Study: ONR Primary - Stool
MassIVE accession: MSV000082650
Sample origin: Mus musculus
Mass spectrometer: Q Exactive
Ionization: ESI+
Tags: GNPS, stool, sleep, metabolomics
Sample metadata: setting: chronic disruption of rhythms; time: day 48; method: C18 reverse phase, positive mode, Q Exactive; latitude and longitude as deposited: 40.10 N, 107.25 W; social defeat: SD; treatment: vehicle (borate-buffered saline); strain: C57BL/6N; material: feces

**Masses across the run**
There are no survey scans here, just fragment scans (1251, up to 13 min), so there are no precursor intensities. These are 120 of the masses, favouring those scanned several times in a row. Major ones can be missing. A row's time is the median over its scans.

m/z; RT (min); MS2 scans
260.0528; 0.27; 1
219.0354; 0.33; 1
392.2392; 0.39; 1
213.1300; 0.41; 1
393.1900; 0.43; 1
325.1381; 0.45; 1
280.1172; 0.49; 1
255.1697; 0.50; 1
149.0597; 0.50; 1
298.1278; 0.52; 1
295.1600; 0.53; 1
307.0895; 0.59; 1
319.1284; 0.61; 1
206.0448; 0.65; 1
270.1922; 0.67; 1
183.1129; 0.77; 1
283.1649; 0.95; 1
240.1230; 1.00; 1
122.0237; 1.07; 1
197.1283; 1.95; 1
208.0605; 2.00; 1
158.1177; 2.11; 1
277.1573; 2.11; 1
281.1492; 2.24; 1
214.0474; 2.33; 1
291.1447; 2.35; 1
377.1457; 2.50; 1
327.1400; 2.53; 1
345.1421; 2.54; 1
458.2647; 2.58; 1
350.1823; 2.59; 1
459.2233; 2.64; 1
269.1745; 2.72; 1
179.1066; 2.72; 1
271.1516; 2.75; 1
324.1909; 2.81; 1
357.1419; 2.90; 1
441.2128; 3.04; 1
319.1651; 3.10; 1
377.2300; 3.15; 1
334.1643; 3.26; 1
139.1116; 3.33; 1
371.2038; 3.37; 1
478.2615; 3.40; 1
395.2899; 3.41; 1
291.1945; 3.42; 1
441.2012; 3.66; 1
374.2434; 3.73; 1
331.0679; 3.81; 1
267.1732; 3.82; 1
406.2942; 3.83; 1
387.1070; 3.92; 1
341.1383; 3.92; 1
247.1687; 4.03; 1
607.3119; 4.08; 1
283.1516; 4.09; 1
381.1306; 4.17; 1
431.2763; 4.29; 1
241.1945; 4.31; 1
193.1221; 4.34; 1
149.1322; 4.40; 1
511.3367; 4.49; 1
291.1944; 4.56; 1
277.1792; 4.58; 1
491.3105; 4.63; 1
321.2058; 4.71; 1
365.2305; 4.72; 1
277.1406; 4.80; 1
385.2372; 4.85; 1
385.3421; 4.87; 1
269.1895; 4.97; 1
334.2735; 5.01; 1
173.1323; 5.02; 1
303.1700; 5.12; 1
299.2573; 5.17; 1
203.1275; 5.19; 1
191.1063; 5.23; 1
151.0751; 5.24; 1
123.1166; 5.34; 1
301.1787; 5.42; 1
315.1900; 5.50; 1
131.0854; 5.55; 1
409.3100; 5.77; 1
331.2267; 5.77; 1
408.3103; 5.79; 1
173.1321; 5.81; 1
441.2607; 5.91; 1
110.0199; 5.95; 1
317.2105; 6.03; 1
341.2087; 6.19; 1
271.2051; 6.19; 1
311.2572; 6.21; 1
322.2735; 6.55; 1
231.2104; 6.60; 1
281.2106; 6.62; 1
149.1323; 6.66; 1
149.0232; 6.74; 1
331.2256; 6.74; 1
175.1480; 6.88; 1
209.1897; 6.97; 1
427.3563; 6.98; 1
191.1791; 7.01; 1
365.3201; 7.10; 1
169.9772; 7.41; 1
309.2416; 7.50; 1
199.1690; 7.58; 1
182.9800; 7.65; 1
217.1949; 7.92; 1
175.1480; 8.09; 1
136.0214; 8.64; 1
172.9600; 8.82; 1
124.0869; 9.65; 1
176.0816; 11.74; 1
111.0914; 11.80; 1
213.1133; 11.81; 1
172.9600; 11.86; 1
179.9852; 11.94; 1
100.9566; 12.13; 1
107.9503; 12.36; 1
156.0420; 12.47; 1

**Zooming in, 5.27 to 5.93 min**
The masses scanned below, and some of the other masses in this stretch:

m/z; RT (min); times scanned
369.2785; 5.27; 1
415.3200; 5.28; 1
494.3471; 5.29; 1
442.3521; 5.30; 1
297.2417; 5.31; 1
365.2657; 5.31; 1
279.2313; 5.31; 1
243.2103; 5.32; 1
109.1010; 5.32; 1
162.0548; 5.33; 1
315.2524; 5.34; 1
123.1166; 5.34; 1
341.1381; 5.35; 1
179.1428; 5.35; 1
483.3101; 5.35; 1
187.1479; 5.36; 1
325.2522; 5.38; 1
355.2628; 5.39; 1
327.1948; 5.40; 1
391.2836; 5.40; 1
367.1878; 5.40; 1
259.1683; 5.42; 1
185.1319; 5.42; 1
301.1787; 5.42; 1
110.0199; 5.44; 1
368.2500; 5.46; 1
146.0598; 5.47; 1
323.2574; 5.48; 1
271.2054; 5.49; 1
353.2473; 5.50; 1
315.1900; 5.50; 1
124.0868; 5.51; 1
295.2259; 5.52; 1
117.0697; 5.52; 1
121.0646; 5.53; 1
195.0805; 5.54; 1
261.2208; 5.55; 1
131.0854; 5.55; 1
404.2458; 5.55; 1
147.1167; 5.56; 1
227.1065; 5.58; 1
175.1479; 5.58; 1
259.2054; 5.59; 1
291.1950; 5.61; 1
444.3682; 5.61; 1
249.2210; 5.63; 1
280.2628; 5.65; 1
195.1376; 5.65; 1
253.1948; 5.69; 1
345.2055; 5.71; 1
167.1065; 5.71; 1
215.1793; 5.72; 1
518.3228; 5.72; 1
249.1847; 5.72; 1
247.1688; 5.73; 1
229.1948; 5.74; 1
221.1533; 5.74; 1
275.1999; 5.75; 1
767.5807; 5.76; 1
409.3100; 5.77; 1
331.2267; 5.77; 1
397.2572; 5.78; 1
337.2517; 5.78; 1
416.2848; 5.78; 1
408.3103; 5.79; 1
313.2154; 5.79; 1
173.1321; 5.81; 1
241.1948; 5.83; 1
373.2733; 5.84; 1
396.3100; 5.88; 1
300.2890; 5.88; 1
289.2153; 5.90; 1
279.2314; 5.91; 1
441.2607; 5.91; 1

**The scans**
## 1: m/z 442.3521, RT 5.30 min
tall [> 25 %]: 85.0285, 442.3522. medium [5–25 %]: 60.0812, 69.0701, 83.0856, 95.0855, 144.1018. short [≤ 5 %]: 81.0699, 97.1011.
Level 3: CAR 18:1;O | C25H47NO5 | [M+H]+.
Fragment ions:
- 442.3522 precursor
- 144.1018 C7H14NO2+
- 97.1011 C7H13+
- 95.0855 C7H11+
- 85.0285 C4H5O2+
- 83.0856 C6H11+
- 81.0699 C6H9+
- 69.0701 C5H9+
- 60.0812 C3H10N+

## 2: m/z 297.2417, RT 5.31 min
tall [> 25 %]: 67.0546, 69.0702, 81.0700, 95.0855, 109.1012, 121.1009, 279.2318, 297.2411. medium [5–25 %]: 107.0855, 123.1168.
Tentatively the lipid FA 18:1;O2 (C18H34O4, [M+H-H2O]+).
Fragment ions:
- 297.2411 precursor
- 279.2318 C18H31O2+ loss of H2O
- 123.1168 C9H15+
- 121.1009 C9H13+
- 109.1012 C8H13+
- 107.0855 C8H11+
- 95.0855 C7H11+
- 81.0700 C6H9+
- 69.0702 C5H9+
- 67.0546 C5H7+

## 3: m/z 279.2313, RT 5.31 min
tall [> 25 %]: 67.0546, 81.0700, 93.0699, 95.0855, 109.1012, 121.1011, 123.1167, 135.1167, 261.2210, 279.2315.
Appears at about the same time as scan 2, and together they fit one molecule, C18H34O4, as [M+H-H2O]+ there and [M+H-2H2O]+ here. That would make the ion C18H31O2+.
Fragment ions:
- 279.2315 precursor
- 261.2210 C18H29O+ loss of H2O
- 135.1167 C10H15+
- 123.1167 C9H15+
- 121.1011 C9H13+
- 109.1012 C8H13+
- 95.0855 C7H11+
- 93.0699 C7H9+
- 81.0700 C6H9+
- 67.0546 C5H7+

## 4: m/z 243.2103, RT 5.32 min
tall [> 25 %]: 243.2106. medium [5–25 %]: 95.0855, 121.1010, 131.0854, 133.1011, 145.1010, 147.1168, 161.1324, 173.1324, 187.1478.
Composition C18H27+; not identified further.
Fragment ions:
- 243.2106 precursor
- 187.1478 C14H19+ loss of C4H8
- 173.1324 C13H17+ loss of C5H10
- 161.1324 C12H17+ loss of C6H10
- 147.1168 C11H15+ loss of C7H12
- 145.1010 C11H13+ loss of C7H14
- 133.1011 C10H13+
- 131.0854 C10H11+
- 121.1010 C9H13+
- 95.0855 C7H11+

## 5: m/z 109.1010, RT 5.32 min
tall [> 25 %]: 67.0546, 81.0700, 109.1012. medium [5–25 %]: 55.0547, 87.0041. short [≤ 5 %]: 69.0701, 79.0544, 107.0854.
Composition C8H13+; not identified further.
Fragment ions:
- 109.1012 precursor
- 81.0700 C6H9+ loss of C2H4
- 79.0544 C6H7+ loss of C2H6
- 67.0546 C5H7+ loss of C3H6
- 55.0547 C4H7+ loss of C4H6

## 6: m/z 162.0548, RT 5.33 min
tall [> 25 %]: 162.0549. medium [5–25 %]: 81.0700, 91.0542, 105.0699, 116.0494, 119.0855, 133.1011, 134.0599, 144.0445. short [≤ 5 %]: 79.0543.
Ion C9H8NO2+, likely [M+H]+ of C9H7NO2; structure open.

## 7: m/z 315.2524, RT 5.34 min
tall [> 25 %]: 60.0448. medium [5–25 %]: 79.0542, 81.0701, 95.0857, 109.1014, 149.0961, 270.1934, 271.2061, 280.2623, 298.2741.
Composition C18H35O4+; not identified further. This scan alone may not settle the call. Much of the strong signal is not assigned to this ion.

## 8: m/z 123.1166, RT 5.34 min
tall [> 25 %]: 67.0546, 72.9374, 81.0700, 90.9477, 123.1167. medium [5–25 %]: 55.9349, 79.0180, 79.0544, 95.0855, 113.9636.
Composition C9H15+; not identified further. This scan alone may not settle the call.

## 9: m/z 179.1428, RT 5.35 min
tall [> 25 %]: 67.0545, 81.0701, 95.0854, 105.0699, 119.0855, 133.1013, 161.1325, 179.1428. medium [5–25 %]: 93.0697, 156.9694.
Composition C12H19O+; not identified further.
Fragment ions:
- 179.1428 precursor
- 161.1325 C12H17+ loss of H2O
- 133.1013 C10H13+ loss of C2H6O
- 119.0855 C9H11+ loss of C3H8O
- 105.0699 C8H9+ loss of C4H10O
- 95.0854 C7H11+ loss of C5H8O
- 93.0697 C7H9+ loss of C5H10O
- 81.0701 C6H9+ loss of C6H10O
- 67.0545 C5H7+

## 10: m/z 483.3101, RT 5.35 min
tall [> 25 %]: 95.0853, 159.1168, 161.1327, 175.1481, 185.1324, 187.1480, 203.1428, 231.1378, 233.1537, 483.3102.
Composition C30H43O5+; not identified further.
Fragment ions:
- 483.3102 precursor
- 233.1537 C15H21O2+
- 231.1378 C15H19O2+
- 203.1428 C14H19O+
- 187.1480 C14H19+
- 185.1324 C14H17+
- 175.1481 C13H19+
- 161.1327 C12H17+
- 159.1168 C12H15+
- 95.0853 C7H11+

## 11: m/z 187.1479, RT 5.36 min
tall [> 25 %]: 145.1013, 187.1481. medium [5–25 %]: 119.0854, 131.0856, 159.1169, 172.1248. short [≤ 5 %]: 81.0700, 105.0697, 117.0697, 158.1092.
Composition C14H19+; not identified further.
Fragment ions:
- 187.1481 precursor
- 172.1248 C13H16+•
- 159.1169 C12H15+ loss of C2H4
- 145.1013 C11H13+ loss of C3H6
- 131.0856 C10H11+ loss of C4H8
- 119.0854 C9H11+ loss of C5H8
- 117.0697 C9H9+ loss of C5H10
- 105.0697 C8H9+ loss of C6H10
- 81.0700 C6H9+

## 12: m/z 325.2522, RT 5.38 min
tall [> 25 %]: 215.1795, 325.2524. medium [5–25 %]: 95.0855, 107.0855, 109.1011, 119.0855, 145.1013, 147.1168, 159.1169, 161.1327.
Composition C23H33O+; not identified further.
Fragment ions:
- 325.2524 precursor
- 215.1795 C16H23+
- 161.1327 C12H17+
- 159.1169 C12H15+
- 147.1168 C11H15+
- 145.1013 C11H13+
- 119.0855 C9H11+
- 109.1011 C8H13+
- 107.0855 C8H11+
- 95.0855 C7H11+

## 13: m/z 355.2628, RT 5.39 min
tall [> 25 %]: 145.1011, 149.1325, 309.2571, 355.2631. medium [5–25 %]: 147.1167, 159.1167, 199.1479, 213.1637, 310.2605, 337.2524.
Composition C24H35O2+; not identified further. Class: Steroids and steroid derivatives. Possibly formed in the source.
Fragment ions:
- 355.2631 precursor
- 337.2524 C24H33O+ loss of H2O
- 309.2571 C23H33+ loss of CH2O2
- 213.1637 C16H21+
- 199.1479 C15H19+
- 159.1167 C12H15+
- 149.1325 C11H17+
- 147.1167 C11H15+
- 145.1011 C11H13+

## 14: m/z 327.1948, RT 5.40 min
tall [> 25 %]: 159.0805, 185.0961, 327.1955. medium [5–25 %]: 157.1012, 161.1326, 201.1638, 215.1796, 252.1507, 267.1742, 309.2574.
Composition C21H27O3+; not identified further.
Fragment ions:
- 327.1955 precursor
- 267.1742 C19H23O+ loss of C2H4O2
- 252.1507 C18H20O+•
- 215.1796 C16H23+
- 201.1638 C15H21+
- 185.0961 C13H13O+
- 161.1326 C12H17+
- 159.0805 C11H11O+
- 157.1012 C12H13+
Chance of each structure for C21H26O3 [M+H]+:
- 0.07 COC(=O)C1(C)CCCC2(C)c3ccc(C=CC=O)cc3CCC12
- 0.06 C=C(C)c1ccc2c(c1)C(=O)CC1C(C)(C(=O)OC)CCCC21C (in silico)
- 0.87 none of these

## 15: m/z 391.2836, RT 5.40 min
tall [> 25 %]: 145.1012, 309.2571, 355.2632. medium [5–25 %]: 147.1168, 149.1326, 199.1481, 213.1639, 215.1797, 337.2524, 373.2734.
C24H38O4, seen as [M+H]+. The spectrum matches 12-Ketolithocholic acid, C1CC(O)CC2CCC3C(CC(=O)C4(C)C(C(C)CCC(=O)O)CCC34)C12C (MSI level 2). Belongs to Lipids and lipid-like molecules > Steroids and steroid derivatives.
Fragment ions:
- 373.2734 C24H37O3+ loss of H2O
- 355.2632 C24H35O2+ loss of 2 H2O
- 337.2524 C24H33O+ loss of 3 H2O
- 309.2571 C23H33+
- 215.1797 C16H23+
- 213.1639 C16H21+
- 199.1481 C15H19+
- 149.1326 C11H17+
- 147.1168 C11H15+
- 145.1012 C11H13+

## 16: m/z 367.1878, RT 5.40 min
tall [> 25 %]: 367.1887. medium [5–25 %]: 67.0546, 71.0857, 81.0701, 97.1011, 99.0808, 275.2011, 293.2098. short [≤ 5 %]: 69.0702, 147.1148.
Ion formula probably C21H28NaO4+.
Fragment ions:
- 367.1887 precursor
- 275.2011 C18H27O2+ loss of C3HNaO2
- 99.0808 C6H11O+
- 97.1011 C7H13+
- 81.0701 C6H9+
- 71.0857 C5H11+
- 69.0702 C5H9+
- 67.0546 C5H7+
Chance of each structure for C21H28O4 [M+Na]+:
- 0.33 11-Nor-9-carboxy-.DELTA.9-THC, CCCCCc1cc(O)c2c(c1)OC(C)(C)C1CCC(C(=O)O)=CC21
- 0.67 none of these

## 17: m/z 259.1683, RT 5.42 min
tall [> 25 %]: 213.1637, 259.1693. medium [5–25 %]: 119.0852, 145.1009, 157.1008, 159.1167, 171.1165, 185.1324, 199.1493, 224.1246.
Composition C17H23O2+; not identified further.
Fragment ions:
- 259.1693 precursor
- 213.1637 C16H21+ loss of CH2O2
- 185.1324 C14H17+ loss of C3H6O2
- 171.1165 C13H15+ loss of C4H8O2
- 159.1167 C12H15+
- 157.1008 C12H13+
- 145.1009 C11H13+
- 119.0852 C9H11+

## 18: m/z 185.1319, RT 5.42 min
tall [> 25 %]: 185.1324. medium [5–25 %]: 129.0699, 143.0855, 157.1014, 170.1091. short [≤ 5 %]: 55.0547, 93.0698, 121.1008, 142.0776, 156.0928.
Composition C14H17+; not identified further.
Fragment ions:
- 185.1324 precursor
- 170.1091 C13H14+•
- 157.1014 C12H13+ loss of C2H4
- 156.0928 C12H12+•
- 143.0855 C11H11+ loss of C3H6
- 142.0776 C11H10+•
- 129.0699 C10H9+ loss of C4H8
- 121.1008 C9H13+ loss of C5H4
- 93.0698 C7H9+ loss of C7H8
- 55.0547 C4H7+

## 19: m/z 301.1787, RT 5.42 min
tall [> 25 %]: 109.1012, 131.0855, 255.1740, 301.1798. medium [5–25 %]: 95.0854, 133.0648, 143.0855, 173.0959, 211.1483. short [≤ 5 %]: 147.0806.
Composition C19H25O3+; not identified further. Class: Prenol lipids.
Fragment ions:
- 301.1798 precursor
- 255.1740 C18H23O+ loss of CH2O2
- 211.1483 C16H19+ loss of C3H6O3
- 173.0959 C12H13O+
- 147.0806 C10H11O+
- 143.0855 C11H11+
- 133.0648 C9H9O+
- 131.0855 C10H11+
- 109.1012 C8H13+
- 95.0854 C7H11+

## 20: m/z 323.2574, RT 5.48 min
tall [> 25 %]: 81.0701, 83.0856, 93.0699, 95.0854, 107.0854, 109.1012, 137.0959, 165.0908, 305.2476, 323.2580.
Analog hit: FA 20:4 | [M+H]+ | delta +18.0106 | +H2O. Ion formula C20H35O3+. Most simply water added: a hydrated form, or a less dehydrated ion of the same compound, position undetermined. Treat the relationship as a lead only.
Fragment ions:
- 323.2580 precursor
- 305.2476 C20H33O2+ loss of H2O
- 165.0908 C10H13O2+
- 137.0959 C9H13O+
- 109.1012 C8H13+
- 107.0854 C8H11+
- 95.0854 C7H11+
- 93.0699 C7H9+
- 83.0856 C6H11+
- 81.0701 C6H9+

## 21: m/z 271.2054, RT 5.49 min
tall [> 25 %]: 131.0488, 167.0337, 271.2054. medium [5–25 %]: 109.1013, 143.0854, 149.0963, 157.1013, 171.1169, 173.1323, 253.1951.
Composition C19H27O+; not identified further.
Fragment ions:
- 271.2054 precursor
- 253.1951 C19H25+ loss of H2O
- 173.1323 C13H17+ loss of C6H10O
- 171.1169 C13H15+
- 157.1013 C12H13+
- 149.0963 C10H13O+
- 143.0854 C11H11+
- 131.0488 C9H7O+
- 109.1013 C8H13+
Chance of each structure:
- 0.45 Dehydroepiandrosterone, CC12CCC3C(CC=C4CC(O)CCC43C)C1CCC2=O as [M+H-H2O]+
- 0.23 CC12CCC3C(=CC=C4CCCCC43C)C1CCC2=O as [M+H]+
- 0.06 CC12CCC3C(CC(O)C4=CCCCC43C)C1CCC2=O as [M+H-H2O]+
- 0.26 none of these

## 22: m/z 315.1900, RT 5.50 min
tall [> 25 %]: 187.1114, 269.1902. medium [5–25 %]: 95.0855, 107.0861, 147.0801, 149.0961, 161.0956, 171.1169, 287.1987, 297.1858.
By mass alone: 171.1169 C13H15+, 149.0961 C10H13O+, 107.0861 C8H11+, 95.0855 C7H11+.

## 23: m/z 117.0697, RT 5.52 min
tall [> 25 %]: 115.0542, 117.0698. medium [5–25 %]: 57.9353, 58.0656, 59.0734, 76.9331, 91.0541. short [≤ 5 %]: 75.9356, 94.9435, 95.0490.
Composition C9H9+; not identified further. This scan alone may not settle the call.

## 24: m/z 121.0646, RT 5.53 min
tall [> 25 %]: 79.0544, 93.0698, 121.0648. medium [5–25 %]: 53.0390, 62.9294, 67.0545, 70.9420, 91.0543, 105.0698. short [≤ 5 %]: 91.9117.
Composition C8H9O+; not identified further. Possibly formed in the source.
Fragment ions:
- 121.0648 precursor
- 93.0698 C7H9+ loss of CO
- 91.0543 C7H7+ loss of CH2O
- 79.0544 C6H7+ loss of C2H2O
- 67.0545 C5H7+ loss of C3H2O
- 53.0390 C4H5+ loss of C4H4O

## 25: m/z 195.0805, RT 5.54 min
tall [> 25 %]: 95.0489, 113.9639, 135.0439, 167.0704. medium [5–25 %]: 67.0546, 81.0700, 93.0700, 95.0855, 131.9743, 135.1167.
Ion formula probably C14H11O+.

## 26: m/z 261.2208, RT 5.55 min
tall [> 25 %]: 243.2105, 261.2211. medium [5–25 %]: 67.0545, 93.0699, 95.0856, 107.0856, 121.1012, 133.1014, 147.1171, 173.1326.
Composition C18H29O+; not identified further.
Fragment ions:
- 261.2211 precursor
- 243.2105 C18H27+ loss of H2O
- 173.1326 C13H17+ loss of C5H12O
- 147.1171 C11H15+
- 133.1014 C10H13+
- 121.1012 C9H13+
- 107.0856 C8H11+
- 95.0856 C7H11+
- 93.0699 C7H9+
- 67.0545 C5H7+

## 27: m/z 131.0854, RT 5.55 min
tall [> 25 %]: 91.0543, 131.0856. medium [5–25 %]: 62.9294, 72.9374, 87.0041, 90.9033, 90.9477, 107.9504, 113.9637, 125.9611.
Ion formula probably C10H11+.

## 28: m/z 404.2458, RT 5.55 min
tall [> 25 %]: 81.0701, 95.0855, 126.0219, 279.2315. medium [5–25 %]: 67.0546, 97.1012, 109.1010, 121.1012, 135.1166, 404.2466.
Tentatively the lipid FA 18:2;O amide of taurine (C20H37NO5S, [M+H]+).
Fragment ions:
- 404.2466 precursor
- 279.2315 C18H31O2+
- 135.1166 C10H15+
- 126.0219 C2H8NO3S+
- 121.1012 C9H13+
- 109.1010 C8H13+
- 97.1012 C7H13+
- 95.0855 C7H11+
- 81.0701 C6H9+
- 67.0546 C5H7+

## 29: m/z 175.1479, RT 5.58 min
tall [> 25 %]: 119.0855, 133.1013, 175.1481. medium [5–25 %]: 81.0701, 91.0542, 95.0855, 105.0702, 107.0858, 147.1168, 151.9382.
Composition C13H19+; not identified further.
Fragment ions:
- 175.1481 precursor
- 147.1168 C11H15+ loss of C2H4
- 133.1013 C10H13+ loss of C3H6
- 119.0855 C9H11+ loss of C4H8
- 107.0858 C8H11+ loss of C5H8
- 105.0702 C8H9+ loss of C5H10
- 95.0855 C7H11+ loss of C6H8
- 91.0542 C7H7+ loss of C6H12
- 81.0701 C6H9+ loss of C7H10

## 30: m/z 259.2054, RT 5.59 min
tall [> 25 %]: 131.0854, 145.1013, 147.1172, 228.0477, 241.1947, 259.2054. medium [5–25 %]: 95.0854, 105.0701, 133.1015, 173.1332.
Composition C18H27O+; not identified further.
Fragment ions:
- 259.2054 precursor
- 241.1947 C18H25+ loss of H2O
- 173.1332 C13H17+ loss of C5H10O
- 147.1172 C11H15+
- 145.1013 C11H13+
- 133.1015 C10H13+
- 131.0854 C10H11+
- 105.0701 C8H9+
- 95.0854 C7H11+

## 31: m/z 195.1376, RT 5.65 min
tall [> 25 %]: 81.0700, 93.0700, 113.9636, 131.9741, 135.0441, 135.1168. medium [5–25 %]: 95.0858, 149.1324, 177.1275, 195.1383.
Ion C12H19O2+, likely [M+H]+ of C12H18O2; structure open.

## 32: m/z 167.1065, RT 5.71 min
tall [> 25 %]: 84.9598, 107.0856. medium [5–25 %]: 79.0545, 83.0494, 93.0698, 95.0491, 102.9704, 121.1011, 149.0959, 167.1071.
Composition C10H15O2+; not identified further.
Fragment ions:
- 167.1071 precursor
- 149.0959 C10H13O+ loss of H2O
- 121.1011 C9H13+ loss of CH2O2
- 107.0856 C8H11+ loss of C2H4O2
- 95.0491 C6H7O+ loss of C4H8O
- 93.0698 C7H9+ loss of C3H6O2
- 83.0494 C5H7O+ loss of C5H8O
- 79.0545 C6H7+ loss of C4H8O2
Chance of each structure for C10H14O2 [M+H]+:
- 0.04 8-oxatricyclo[5.3.1.02,6]undecan-9-one, O=C1CC2CC(O1)C1CCCC21
- 0.03 3-oxatricyclo[6.2.1.02,7]undecan-4-one, O=C1CCC2C3CCC(C3)C2O1
- 0.03 C=C(C)C1CC(=O)C2(C)OC2C1
- 0.90 none of these

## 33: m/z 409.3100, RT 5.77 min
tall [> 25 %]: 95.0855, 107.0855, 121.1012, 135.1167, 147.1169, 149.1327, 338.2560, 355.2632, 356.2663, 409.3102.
Composition C28H41O2+; not identified further. This scan alone may not settle the call.
Fragment ions:
- 409.3102 precursor
- 355.2632 C24H35O2+ loss of C4H6
- 149.1327 C11H17+
- 147.1169 C11H15+
- 135.1167 C10H15+
- 121.1012 C9H13+
- 107.0855 C8H11+
- 95.0855 C7H11+

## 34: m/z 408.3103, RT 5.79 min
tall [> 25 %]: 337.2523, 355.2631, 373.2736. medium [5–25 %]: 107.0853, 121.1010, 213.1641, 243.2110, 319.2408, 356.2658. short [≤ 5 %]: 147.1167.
Tentatively 7alpha-hydroxy-3-oxo-5beta-cholan-24-oate, CC(CCC(=O)O)C1CCC2C3C(O)CC4CC(=O)CCC4(C)C3CCC12C or a related isomer (C24H38O4, [M+NH4]+). Class: Steroids and steroid derivatives.
Fragment ions:
- 373.2736 C24H37O3+ loss of H2O + NH3
- 355.2631 C24H35O2+ loss of 2 H2O + NH3
- 337.2523 C24H33O+
- 319.2408 C24H31+
- 243.2110 C18H27+
- 213.1641 C16H21+
- 147.1167 C11H15+
- 121.1010 C9H13+
- 107.0853 C8H11+

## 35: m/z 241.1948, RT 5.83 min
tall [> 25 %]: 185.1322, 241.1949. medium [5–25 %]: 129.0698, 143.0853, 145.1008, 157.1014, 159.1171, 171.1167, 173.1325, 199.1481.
Composition C18H25+; not identified further.
Fragment ions:
- 241.1949 precursor
- 199.1481 C15H19+ loss of C3H6
- 185.1322 C14H17+ loss of C4H8
- 173.1325 C13H17+ loss of C5H8
- 171.1167 C13H15+ loss of C5H10
- 159.1171 C12H15+ loss of C6H10
- 157.1014 C12H13+ loss of C6H12
- 145.1008 C11H13+ loss of C7H12
- 143.0853 C11H11+ loss of C7H14
- 129.0698 C10H9+

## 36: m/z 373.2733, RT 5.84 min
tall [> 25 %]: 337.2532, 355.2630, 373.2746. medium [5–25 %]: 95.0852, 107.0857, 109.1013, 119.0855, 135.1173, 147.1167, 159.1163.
Comes out with scan 34, and together they fit one molecule, C24H38O4, as [M+NH4]+ there and [M+H-H2O]+ here. The ion is then C24H37O3+.
Fragment ions:
- 373.2746 precursor
- 355.2630 C24H35O2+ loss of H2O
- 337.2532 C24H33O+ loss of 2 H2O
- 159.1163 C12H15+
- 147.1167 C11H15+
- 135.1173 C10H15+
- 119.0855 C9H11+
- 109.1013 C8H13+
- 107.0857 C8H11+
- 95.0852 C7H11+

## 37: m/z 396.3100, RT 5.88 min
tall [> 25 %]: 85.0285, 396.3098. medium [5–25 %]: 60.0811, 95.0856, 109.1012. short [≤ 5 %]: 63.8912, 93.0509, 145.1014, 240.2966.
Composition C23H42NO4+; not identified further.
Fragment ions:
- 396.3098 precursor
- 145.1014 C11H13+
- 109.1012 C8H13+
- 95.0856 C7H11+
- 85.0285 C4H5O2+
- 60.0811 C3H10N+

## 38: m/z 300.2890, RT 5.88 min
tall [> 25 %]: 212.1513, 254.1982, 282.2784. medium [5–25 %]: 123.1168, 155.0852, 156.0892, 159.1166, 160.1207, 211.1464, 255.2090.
Ion C18H38NO2+, likely [M+H]+ of C18H37NO2; structure open. Much of the strong signal is not assigned to this ion.

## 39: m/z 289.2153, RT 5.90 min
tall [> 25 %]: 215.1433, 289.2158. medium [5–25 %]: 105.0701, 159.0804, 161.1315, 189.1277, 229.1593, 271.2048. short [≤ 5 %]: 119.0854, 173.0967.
Composition C19H29O2+; not identified further.
Fragment ions:
- 289.2158 precursor
- 271.2048 C19H27O+ loss of H2O
- 229.1593 C16H21O+ loss of C3H8O
- 215.1433 C15H19O+ loss of C4H10O
- 189.1277 C13H17O+
- 173.0967 C12H13O+
- 161.1315 C12H17+
- 159.0804 C11H11O+
- 119.0854 C9H11+
- 105.0701 C8H9+

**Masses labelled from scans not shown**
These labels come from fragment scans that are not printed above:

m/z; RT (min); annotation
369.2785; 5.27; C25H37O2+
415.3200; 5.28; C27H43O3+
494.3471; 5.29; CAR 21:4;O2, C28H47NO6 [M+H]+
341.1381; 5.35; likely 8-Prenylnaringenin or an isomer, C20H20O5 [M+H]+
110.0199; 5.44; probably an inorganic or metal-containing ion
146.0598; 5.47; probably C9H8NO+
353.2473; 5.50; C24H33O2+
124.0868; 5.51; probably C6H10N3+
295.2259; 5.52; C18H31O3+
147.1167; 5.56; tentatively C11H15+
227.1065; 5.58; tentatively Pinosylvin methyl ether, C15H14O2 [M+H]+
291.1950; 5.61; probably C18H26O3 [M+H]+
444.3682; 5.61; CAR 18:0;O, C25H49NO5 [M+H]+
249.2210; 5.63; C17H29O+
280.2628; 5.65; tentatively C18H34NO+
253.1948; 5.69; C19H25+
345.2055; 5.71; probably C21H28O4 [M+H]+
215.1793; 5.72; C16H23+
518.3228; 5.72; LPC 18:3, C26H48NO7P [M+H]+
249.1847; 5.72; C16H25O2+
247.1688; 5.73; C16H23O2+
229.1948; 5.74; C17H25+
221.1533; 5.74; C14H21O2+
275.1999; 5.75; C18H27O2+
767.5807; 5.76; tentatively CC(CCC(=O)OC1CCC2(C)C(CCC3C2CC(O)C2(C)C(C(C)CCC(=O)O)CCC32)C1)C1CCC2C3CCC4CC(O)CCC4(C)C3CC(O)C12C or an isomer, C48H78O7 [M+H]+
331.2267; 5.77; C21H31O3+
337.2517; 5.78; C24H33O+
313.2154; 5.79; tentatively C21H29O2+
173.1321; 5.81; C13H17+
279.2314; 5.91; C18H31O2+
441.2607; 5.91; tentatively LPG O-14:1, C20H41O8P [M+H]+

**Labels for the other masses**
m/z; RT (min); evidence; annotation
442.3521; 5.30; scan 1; CAR 18:1;O, C25H47NO5 [M+H]+
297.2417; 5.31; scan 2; tentatively FA 18:1;O2, C18H34O4 [M+H-H2O]+
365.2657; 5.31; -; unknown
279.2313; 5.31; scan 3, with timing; probably [M+H-2H2O]+ of the molecule that gives 297.2417 (tentatively FA 18:1;O2)
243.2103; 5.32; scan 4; C18H27+
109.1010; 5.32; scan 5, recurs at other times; C8H13+ (perhaps background, or a peak's tail)
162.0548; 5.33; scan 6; probably C9H7NO2 [M+H]+
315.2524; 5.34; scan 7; probably C18H35O4+ (the spectrum may be mixed)
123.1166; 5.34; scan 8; probably C9H15+
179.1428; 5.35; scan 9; C12H19O+
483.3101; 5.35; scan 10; C30H43O5+
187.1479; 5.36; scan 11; C14H19+
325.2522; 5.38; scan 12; C23H33O+
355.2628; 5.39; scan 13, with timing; probably [M+H-2H2O]+ of the molecule that gives 391.2836 (putatively 12-Ketolithocholic acid)
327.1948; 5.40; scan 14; C21H27O3+
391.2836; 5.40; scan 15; putatively 12-Ketolithocholic acid, C24H38O4 [M+H]+
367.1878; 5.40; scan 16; tentatively C21H28NaO4+
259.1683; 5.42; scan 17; C17H23O2+
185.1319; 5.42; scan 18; C14H17+
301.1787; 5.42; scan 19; C19H25O3+
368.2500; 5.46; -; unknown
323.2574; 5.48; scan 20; C20H35O3+
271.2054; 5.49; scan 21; C19H27O+
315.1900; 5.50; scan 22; unknown
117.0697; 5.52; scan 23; probably C9H9+
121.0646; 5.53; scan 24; C8H9O+
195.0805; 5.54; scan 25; tentatively C14H11O+
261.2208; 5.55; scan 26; C18H29O+
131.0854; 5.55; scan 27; tentatively C10H11+
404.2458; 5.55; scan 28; tentatively FA 18:2;O amide of taurine, C20H37NO5S [M+H]+
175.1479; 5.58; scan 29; C13H19+
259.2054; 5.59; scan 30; C18H27O+
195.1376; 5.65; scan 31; probably C12H18O2 [M+H]+
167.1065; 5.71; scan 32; C10H15O2+
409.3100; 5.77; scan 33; probably C28H41O2+
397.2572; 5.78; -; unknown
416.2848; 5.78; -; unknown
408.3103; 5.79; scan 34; tentatively 7alpha-hydroxy-3-oxo-5beta-cholan-24-oate or an isomer, C24H38O4 [M+NH4]+
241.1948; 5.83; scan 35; C18H25+
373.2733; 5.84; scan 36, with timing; probably [M+H-H2O]+ of the molecule that gives 408.3103 (tentatively 7alpha-hydroxy-3-oxo-5beta-cholan-24-oate or an isomer)
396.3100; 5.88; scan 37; C23H42NO4+
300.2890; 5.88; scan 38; probably C18H37NO2 [M+H]+ (the spectrum may be mixed)
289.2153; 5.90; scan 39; C19H29O2+

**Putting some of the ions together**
- At 5.31 min, 2 masses probably come from one molecule, tentatively FA 18:1;O2 (C18H34O4): 297.2417 [M+H-H2O]+ and 279.2313 [M+H-2H2O]+.
- At 5.40 min, 2 masses probably come from one molecule, putatively 12-Ketolithocholic acid (C24H38O4): 391.2836 [M+H]+ and 355.2628 [M+H-2H2O]+.
- At 5.79 min, 2 masses probably come from one molecule, tentatively 7alpha-hydroxy-3-oxo-5beta-cholan-24-oate or an isomer (C24H38O4): 408.3103 [M+NH4]+ and 373.2733 [M+H-H2O]+.